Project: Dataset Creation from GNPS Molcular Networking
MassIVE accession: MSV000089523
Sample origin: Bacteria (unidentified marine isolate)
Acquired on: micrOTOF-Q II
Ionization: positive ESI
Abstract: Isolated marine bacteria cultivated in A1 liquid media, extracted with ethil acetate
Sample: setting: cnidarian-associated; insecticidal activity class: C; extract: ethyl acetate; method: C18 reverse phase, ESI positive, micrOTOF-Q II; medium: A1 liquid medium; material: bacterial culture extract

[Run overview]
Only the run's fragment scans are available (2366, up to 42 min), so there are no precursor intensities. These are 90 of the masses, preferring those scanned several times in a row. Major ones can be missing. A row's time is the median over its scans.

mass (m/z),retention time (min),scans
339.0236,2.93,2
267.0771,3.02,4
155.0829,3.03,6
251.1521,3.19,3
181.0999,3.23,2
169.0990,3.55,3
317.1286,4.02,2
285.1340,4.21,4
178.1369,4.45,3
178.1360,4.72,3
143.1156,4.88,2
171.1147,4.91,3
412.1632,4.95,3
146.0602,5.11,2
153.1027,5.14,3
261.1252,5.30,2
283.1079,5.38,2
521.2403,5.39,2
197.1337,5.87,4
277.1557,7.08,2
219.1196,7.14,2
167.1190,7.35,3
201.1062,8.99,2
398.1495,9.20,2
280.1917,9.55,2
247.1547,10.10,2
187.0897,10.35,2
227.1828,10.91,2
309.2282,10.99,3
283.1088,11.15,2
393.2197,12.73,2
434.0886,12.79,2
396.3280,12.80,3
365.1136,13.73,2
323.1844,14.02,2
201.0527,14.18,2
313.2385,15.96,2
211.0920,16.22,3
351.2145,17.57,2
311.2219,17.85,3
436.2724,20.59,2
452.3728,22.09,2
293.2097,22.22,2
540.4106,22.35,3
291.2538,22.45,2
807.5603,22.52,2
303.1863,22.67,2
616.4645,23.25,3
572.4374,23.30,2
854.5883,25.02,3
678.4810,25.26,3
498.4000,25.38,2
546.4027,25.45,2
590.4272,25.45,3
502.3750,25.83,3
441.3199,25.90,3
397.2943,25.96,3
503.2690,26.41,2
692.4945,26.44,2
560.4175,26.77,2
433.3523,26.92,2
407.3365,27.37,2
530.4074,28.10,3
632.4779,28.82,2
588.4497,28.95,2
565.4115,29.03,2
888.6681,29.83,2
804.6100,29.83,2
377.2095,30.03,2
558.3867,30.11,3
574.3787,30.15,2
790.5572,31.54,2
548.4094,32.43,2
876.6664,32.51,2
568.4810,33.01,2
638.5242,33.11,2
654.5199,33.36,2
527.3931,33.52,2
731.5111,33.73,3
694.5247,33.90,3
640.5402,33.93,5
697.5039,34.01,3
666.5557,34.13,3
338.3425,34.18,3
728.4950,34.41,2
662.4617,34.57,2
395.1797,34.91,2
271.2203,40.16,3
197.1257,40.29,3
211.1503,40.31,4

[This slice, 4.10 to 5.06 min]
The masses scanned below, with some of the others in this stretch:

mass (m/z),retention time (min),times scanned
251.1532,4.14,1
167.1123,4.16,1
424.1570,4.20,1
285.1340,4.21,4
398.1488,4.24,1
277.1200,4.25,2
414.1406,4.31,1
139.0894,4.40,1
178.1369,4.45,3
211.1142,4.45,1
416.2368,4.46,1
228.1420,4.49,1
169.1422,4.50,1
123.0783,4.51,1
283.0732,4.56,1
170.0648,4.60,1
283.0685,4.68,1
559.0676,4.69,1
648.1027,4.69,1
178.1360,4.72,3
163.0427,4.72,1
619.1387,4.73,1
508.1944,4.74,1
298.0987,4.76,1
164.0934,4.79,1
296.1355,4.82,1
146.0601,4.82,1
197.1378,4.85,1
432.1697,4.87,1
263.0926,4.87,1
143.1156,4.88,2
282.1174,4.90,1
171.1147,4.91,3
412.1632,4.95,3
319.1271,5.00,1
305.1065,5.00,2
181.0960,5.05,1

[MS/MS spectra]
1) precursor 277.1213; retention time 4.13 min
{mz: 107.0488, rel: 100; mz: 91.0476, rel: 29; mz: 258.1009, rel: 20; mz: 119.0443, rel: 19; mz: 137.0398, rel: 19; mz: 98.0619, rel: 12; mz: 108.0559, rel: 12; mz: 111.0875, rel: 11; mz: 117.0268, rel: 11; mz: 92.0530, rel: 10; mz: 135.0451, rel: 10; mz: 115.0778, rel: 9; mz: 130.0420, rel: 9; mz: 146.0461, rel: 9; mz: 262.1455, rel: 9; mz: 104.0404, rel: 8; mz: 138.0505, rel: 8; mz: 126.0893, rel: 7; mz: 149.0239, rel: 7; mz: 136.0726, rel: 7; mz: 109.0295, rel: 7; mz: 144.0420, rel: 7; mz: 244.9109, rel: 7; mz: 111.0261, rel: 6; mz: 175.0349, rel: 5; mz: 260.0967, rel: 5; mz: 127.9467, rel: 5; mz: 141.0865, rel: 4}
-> Likely formula C14H16N2O4 ([M+H]+, ion C14H17N2O4+). This scan alone may not settle the call. Confidence 0.78.
Chance of each structure for C14H16N2O4 [M+H]+: cyclo(3-Hydroxy-Pro-Tyr), O=C1NC(Cc2ccc(O)cc2)C(=O)N2CC(O)CC12 (0.31) | something else (0.69)

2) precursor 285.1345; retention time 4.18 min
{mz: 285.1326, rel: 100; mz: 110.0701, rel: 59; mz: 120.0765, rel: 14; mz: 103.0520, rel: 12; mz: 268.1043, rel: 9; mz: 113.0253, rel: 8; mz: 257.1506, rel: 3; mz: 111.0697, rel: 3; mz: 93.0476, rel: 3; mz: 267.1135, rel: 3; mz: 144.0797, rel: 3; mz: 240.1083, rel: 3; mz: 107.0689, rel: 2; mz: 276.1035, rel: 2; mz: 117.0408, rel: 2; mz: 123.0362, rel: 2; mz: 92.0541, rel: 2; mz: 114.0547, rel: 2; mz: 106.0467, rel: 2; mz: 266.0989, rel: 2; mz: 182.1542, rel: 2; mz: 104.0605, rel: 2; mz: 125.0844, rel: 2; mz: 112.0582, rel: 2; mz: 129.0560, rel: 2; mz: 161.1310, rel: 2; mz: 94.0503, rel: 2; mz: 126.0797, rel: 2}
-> Losses from the precursor: NH3 to 268.1043. Best ion formula, uncertain: C15H17N4O2+. This scan alone may not settle the call. Confidence 0.77.
Chance of each structure: Phe-his, NC(Cc1ccccc1)C(=O)NC(Cc1cnc[nH]1)C(=O)O as [M+H-H2O]+ (0.24) | CYCLO(-HIS-PHE), O=C1NC(Cc2cnc[nH]2)C(=O)NC1Cc1ccccc1 as [M+H]+ (0.23) | something else (0.53)

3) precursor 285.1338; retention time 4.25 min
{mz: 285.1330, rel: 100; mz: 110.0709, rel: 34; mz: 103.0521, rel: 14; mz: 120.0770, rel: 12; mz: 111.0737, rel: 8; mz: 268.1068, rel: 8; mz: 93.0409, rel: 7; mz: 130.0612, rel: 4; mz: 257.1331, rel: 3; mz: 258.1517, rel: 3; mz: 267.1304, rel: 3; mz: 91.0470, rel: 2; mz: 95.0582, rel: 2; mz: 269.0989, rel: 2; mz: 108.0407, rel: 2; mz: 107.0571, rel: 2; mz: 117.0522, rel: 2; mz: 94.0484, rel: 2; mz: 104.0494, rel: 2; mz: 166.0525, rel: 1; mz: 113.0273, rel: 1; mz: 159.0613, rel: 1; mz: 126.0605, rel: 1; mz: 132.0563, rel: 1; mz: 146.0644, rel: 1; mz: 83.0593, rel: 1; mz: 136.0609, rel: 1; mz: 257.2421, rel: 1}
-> Fragment formulas: 268.1068 C15H14N3O2+, 130.0612 C4H8N3O2+, 120.0770 C3H10N3O2+, 110.0709 C5H8N3+. Best ion formula, uncertain: C15H17N4O2+. Confidence 0.86. Likely class: Carboxylic acids and derivatives.

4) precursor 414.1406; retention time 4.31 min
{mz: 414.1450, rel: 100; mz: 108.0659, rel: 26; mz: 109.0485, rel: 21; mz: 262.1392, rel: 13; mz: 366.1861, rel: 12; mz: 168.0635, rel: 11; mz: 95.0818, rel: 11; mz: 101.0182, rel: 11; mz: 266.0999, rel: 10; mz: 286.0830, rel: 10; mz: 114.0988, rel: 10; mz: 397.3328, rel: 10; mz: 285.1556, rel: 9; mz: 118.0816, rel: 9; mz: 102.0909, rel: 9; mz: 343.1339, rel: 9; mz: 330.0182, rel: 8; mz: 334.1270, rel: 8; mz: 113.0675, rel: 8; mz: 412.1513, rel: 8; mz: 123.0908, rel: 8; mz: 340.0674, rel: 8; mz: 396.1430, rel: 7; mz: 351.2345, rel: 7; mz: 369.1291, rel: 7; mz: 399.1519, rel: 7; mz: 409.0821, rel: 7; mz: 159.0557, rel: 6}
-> By mass alone: 123.0908 C7H11N2+, 109.0485 C3H9O4+, 108.0659 C3H10NO3+.

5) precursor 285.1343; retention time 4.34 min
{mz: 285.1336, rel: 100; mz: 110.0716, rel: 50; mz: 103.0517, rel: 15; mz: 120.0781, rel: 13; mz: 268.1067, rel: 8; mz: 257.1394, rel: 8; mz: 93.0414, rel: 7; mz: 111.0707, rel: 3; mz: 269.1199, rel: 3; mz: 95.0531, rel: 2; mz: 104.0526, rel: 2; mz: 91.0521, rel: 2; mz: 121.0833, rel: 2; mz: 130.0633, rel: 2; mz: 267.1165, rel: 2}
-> Losses from the precursor: NH3 to 268.1067. Assigned ions: 268.1067 C15H14N3O2+, 110.0716 C5H8N3+. Best ion formula, uncertain: C15H17N4O2+. Confidence 0.86. Likely class: Carboxylic acids and derivatives.

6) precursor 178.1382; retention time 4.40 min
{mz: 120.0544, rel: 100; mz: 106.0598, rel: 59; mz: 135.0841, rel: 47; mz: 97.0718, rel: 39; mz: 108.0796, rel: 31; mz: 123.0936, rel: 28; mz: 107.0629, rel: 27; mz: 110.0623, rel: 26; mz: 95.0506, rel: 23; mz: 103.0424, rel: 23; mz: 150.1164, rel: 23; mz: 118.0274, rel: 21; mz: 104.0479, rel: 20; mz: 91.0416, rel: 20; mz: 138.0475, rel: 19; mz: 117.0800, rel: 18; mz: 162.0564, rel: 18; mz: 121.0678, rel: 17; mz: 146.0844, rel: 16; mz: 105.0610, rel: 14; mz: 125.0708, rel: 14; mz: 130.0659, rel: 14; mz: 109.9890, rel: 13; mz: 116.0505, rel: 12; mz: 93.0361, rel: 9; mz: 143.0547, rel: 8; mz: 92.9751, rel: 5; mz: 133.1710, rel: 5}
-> No confident match or formula.

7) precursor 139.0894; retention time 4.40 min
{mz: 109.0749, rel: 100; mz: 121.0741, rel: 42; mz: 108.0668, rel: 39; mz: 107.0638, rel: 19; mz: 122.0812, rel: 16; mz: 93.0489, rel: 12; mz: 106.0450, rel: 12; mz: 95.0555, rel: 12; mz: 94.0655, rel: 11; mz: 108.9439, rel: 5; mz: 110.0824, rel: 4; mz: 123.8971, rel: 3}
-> No confident match or formula.

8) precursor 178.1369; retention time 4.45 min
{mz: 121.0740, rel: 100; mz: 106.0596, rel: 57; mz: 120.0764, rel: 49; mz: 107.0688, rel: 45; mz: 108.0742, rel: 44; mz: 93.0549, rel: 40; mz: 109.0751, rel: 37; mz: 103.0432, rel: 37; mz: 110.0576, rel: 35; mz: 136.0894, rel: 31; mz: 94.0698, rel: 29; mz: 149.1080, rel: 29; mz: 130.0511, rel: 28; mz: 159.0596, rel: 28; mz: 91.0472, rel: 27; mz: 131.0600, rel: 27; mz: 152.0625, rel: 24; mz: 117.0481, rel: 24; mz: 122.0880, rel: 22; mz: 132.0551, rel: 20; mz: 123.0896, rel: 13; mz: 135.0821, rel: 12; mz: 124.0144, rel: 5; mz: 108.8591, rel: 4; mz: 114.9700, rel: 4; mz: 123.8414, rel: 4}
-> Losses from the precursor: C3H6 to 136.0894.

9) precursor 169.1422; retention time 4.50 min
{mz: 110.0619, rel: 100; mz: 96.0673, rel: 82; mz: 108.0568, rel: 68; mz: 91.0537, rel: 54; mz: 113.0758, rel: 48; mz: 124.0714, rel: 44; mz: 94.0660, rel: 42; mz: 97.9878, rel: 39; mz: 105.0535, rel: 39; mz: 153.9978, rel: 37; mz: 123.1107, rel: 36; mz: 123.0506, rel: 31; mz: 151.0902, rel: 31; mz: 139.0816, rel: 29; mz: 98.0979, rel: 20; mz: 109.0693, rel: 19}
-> No annotation.

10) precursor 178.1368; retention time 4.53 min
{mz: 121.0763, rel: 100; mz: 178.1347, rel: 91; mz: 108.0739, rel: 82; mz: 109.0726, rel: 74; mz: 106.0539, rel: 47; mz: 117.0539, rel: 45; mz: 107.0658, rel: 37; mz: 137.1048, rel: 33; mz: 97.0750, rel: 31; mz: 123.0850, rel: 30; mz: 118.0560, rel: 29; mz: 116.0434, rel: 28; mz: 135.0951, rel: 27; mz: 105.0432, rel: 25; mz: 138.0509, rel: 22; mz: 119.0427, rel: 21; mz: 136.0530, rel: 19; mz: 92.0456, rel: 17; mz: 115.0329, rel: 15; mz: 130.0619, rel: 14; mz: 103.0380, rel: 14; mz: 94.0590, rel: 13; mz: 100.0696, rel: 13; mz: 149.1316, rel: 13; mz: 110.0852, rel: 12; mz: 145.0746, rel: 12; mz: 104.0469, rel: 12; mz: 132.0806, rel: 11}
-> Unknown.

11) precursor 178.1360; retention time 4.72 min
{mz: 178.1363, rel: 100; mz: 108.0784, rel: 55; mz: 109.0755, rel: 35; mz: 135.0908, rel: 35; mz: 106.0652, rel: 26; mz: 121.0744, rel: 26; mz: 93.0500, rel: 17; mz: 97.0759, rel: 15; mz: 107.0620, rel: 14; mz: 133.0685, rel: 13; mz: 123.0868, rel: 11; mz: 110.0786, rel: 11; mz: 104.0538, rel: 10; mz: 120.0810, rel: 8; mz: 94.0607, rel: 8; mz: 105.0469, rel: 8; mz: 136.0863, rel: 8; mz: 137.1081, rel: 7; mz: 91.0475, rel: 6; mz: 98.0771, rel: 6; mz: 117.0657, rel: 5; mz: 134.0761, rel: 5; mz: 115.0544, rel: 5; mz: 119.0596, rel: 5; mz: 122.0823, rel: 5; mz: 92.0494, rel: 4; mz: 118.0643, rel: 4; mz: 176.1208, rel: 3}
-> By mass alone: 120.0810 C8H10N+.

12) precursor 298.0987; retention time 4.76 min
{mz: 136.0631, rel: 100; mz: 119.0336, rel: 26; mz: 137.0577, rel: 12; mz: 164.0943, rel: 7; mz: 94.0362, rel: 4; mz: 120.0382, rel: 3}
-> Likely formula C11H15N5O3S ([M+H]+, ion C11H16N5O3S+). Confidence 0.96.

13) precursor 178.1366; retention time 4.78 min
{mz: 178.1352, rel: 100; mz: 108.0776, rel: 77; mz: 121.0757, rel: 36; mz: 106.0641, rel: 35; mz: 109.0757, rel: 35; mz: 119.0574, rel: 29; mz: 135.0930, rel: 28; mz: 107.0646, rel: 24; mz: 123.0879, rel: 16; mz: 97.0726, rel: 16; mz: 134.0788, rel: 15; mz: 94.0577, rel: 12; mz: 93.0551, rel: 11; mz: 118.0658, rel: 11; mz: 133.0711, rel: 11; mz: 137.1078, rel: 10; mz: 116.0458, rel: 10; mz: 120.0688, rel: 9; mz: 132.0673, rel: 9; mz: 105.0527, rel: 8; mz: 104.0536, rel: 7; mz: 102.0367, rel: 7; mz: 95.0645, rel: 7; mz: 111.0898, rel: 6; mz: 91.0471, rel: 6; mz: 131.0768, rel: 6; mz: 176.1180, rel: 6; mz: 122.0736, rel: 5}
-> Unassigned.

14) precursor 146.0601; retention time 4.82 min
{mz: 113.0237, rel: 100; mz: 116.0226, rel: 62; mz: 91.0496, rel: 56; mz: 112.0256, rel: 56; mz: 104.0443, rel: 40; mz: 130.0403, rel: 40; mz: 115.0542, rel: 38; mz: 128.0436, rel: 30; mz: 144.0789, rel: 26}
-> Best ion formula, uncertain: C9H8NO+. Some main peaks are unassigned, so the spectrum may be mixed.

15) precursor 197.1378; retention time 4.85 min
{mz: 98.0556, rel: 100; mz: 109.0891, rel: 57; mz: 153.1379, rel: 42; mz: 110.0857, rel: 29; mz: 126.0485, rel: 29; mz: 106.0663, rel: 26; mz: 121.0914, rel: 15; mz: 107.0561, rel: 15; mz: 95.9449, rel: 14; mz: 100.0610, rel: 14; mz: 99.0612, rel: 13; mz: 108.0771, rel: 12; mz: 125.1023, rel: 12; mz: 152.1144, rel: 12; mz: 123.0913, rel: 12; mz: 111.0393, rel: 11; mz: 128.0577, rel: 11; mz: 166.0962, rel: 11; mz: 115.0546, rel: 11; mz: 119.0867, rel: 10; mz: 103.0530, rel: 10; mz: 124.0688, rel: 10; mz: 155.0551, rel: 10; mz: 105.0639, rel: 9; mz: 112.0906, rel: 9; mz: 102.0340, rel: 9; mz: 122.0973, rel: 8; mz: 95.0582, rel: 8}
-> Losses from the precursor: CH3NO to 152.1144. By mass alone: 166.0962 C8H12N3O+, 153.1379 C9H17N2+, 123.0913 C7H11N2+.

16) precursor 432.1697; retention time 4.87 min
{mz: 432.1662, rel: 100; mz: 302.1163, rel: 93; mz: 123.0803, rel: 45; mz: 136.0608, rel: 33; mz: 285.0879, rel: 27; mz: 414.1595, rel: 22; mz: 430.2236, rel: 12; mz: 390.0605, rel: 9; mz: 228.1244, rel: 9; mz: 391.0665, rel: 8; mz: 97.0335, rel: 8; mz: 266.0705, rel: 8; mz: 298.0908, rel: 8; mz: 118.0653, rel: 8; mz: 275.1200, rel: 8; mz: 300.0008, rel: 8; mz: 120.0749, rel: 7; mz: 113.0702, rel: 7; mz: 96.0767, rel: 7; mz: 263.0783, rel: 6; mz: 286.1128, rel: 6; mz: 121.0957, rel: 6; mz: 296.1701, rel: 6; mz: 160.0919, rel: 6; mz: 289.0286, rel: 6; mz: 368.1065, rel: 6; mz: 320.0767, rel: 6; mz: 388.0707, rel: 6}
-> Precursor ion composition C18H20F2N9O2+; no structure assigned.

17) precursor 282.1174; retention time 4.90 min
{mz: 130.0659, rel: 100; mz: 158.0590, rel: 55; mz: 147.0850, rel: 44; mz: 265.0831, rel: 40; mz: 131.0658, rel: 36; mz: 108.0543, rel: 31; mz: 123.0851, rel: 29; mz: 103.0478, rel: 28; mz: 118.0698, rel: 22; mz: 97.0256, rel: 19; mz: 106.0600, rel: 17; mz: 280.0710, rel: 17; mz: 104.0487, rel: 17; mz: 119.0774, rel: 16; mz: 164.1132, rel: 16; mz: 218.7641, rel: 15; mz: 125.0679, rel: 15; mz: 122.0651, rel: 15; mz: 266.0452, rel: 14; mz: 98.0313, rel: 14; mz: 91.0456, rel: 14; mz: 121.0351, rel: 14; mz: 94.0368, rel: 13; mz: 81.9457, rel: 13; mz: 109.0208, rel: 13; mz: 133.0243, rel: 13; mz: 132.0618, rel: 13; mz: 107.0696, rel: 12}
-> By mass alone: 107.0696 C4H11O3+.

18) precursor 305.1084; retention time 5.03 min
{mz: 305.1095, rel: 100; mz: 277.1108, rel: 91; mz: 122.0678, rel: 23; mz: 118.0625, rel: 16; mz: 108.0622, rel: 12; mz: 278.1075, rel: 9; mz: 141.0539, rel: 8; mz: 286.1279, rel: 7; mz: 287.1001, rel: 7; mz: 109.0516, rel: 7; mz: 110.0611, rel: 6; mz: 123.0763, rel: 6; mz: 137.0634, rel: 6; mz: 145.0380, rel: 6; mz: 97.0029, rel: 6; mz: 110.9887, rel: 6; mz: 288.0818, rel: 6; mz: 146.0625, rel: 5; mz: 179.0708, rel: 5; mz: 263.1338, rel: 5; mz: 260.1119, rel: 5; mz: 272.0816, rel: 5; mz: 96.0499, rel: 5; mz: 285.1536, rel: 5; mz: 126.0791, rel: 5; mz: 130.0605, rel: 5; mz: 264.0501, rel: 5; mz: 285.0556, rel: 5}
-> Losses from the precursor: CO to 277.1108. Ranked ion formulas (unconfirmed): C12H22N2O3PS+ 0.20.

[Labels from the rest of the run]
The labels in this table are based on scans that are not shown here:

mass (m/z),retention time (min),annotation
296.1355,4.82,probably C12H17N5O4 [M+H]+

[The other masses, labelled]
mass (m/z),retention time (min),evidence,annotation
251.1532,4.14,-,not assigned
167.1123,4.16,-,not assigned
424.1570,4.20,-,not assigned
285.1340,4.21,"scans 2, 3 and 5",tentatively C15H17N4O2+
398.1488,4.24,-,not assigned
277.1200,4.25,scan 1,probably C14H16N2O4 [M+H]+
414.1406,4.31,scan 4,not assigned
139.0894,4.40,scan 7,not assigned
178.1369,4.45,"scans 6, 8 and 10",not assigned
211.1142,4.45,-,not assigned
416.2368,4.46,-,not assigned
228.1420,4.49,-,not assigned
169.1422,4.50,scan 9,not assigned
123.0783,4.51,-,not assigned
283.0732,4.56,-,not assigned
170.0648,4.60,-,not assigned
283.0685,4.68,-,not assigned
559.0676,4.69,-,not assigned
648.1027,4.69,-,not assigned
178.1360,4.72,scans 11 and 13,not assigned
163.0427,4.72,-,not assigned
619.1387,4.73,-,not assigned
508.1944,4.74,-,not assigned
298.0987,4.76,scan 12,probably C11H15N5O3S [M+H]+
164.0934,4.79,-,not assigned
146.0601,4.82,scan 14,tentatively C9H8NO+ (the spectrum may be mixed)
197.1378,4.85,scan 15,not assigned
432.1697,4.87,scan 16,C18H20F2N9O2+
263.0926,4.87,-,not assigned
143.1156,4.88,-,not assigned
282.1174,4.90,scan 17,not assigned
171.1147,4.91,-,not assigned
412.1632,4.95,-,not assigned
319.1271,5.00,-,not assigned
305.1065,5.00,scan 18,not assigned
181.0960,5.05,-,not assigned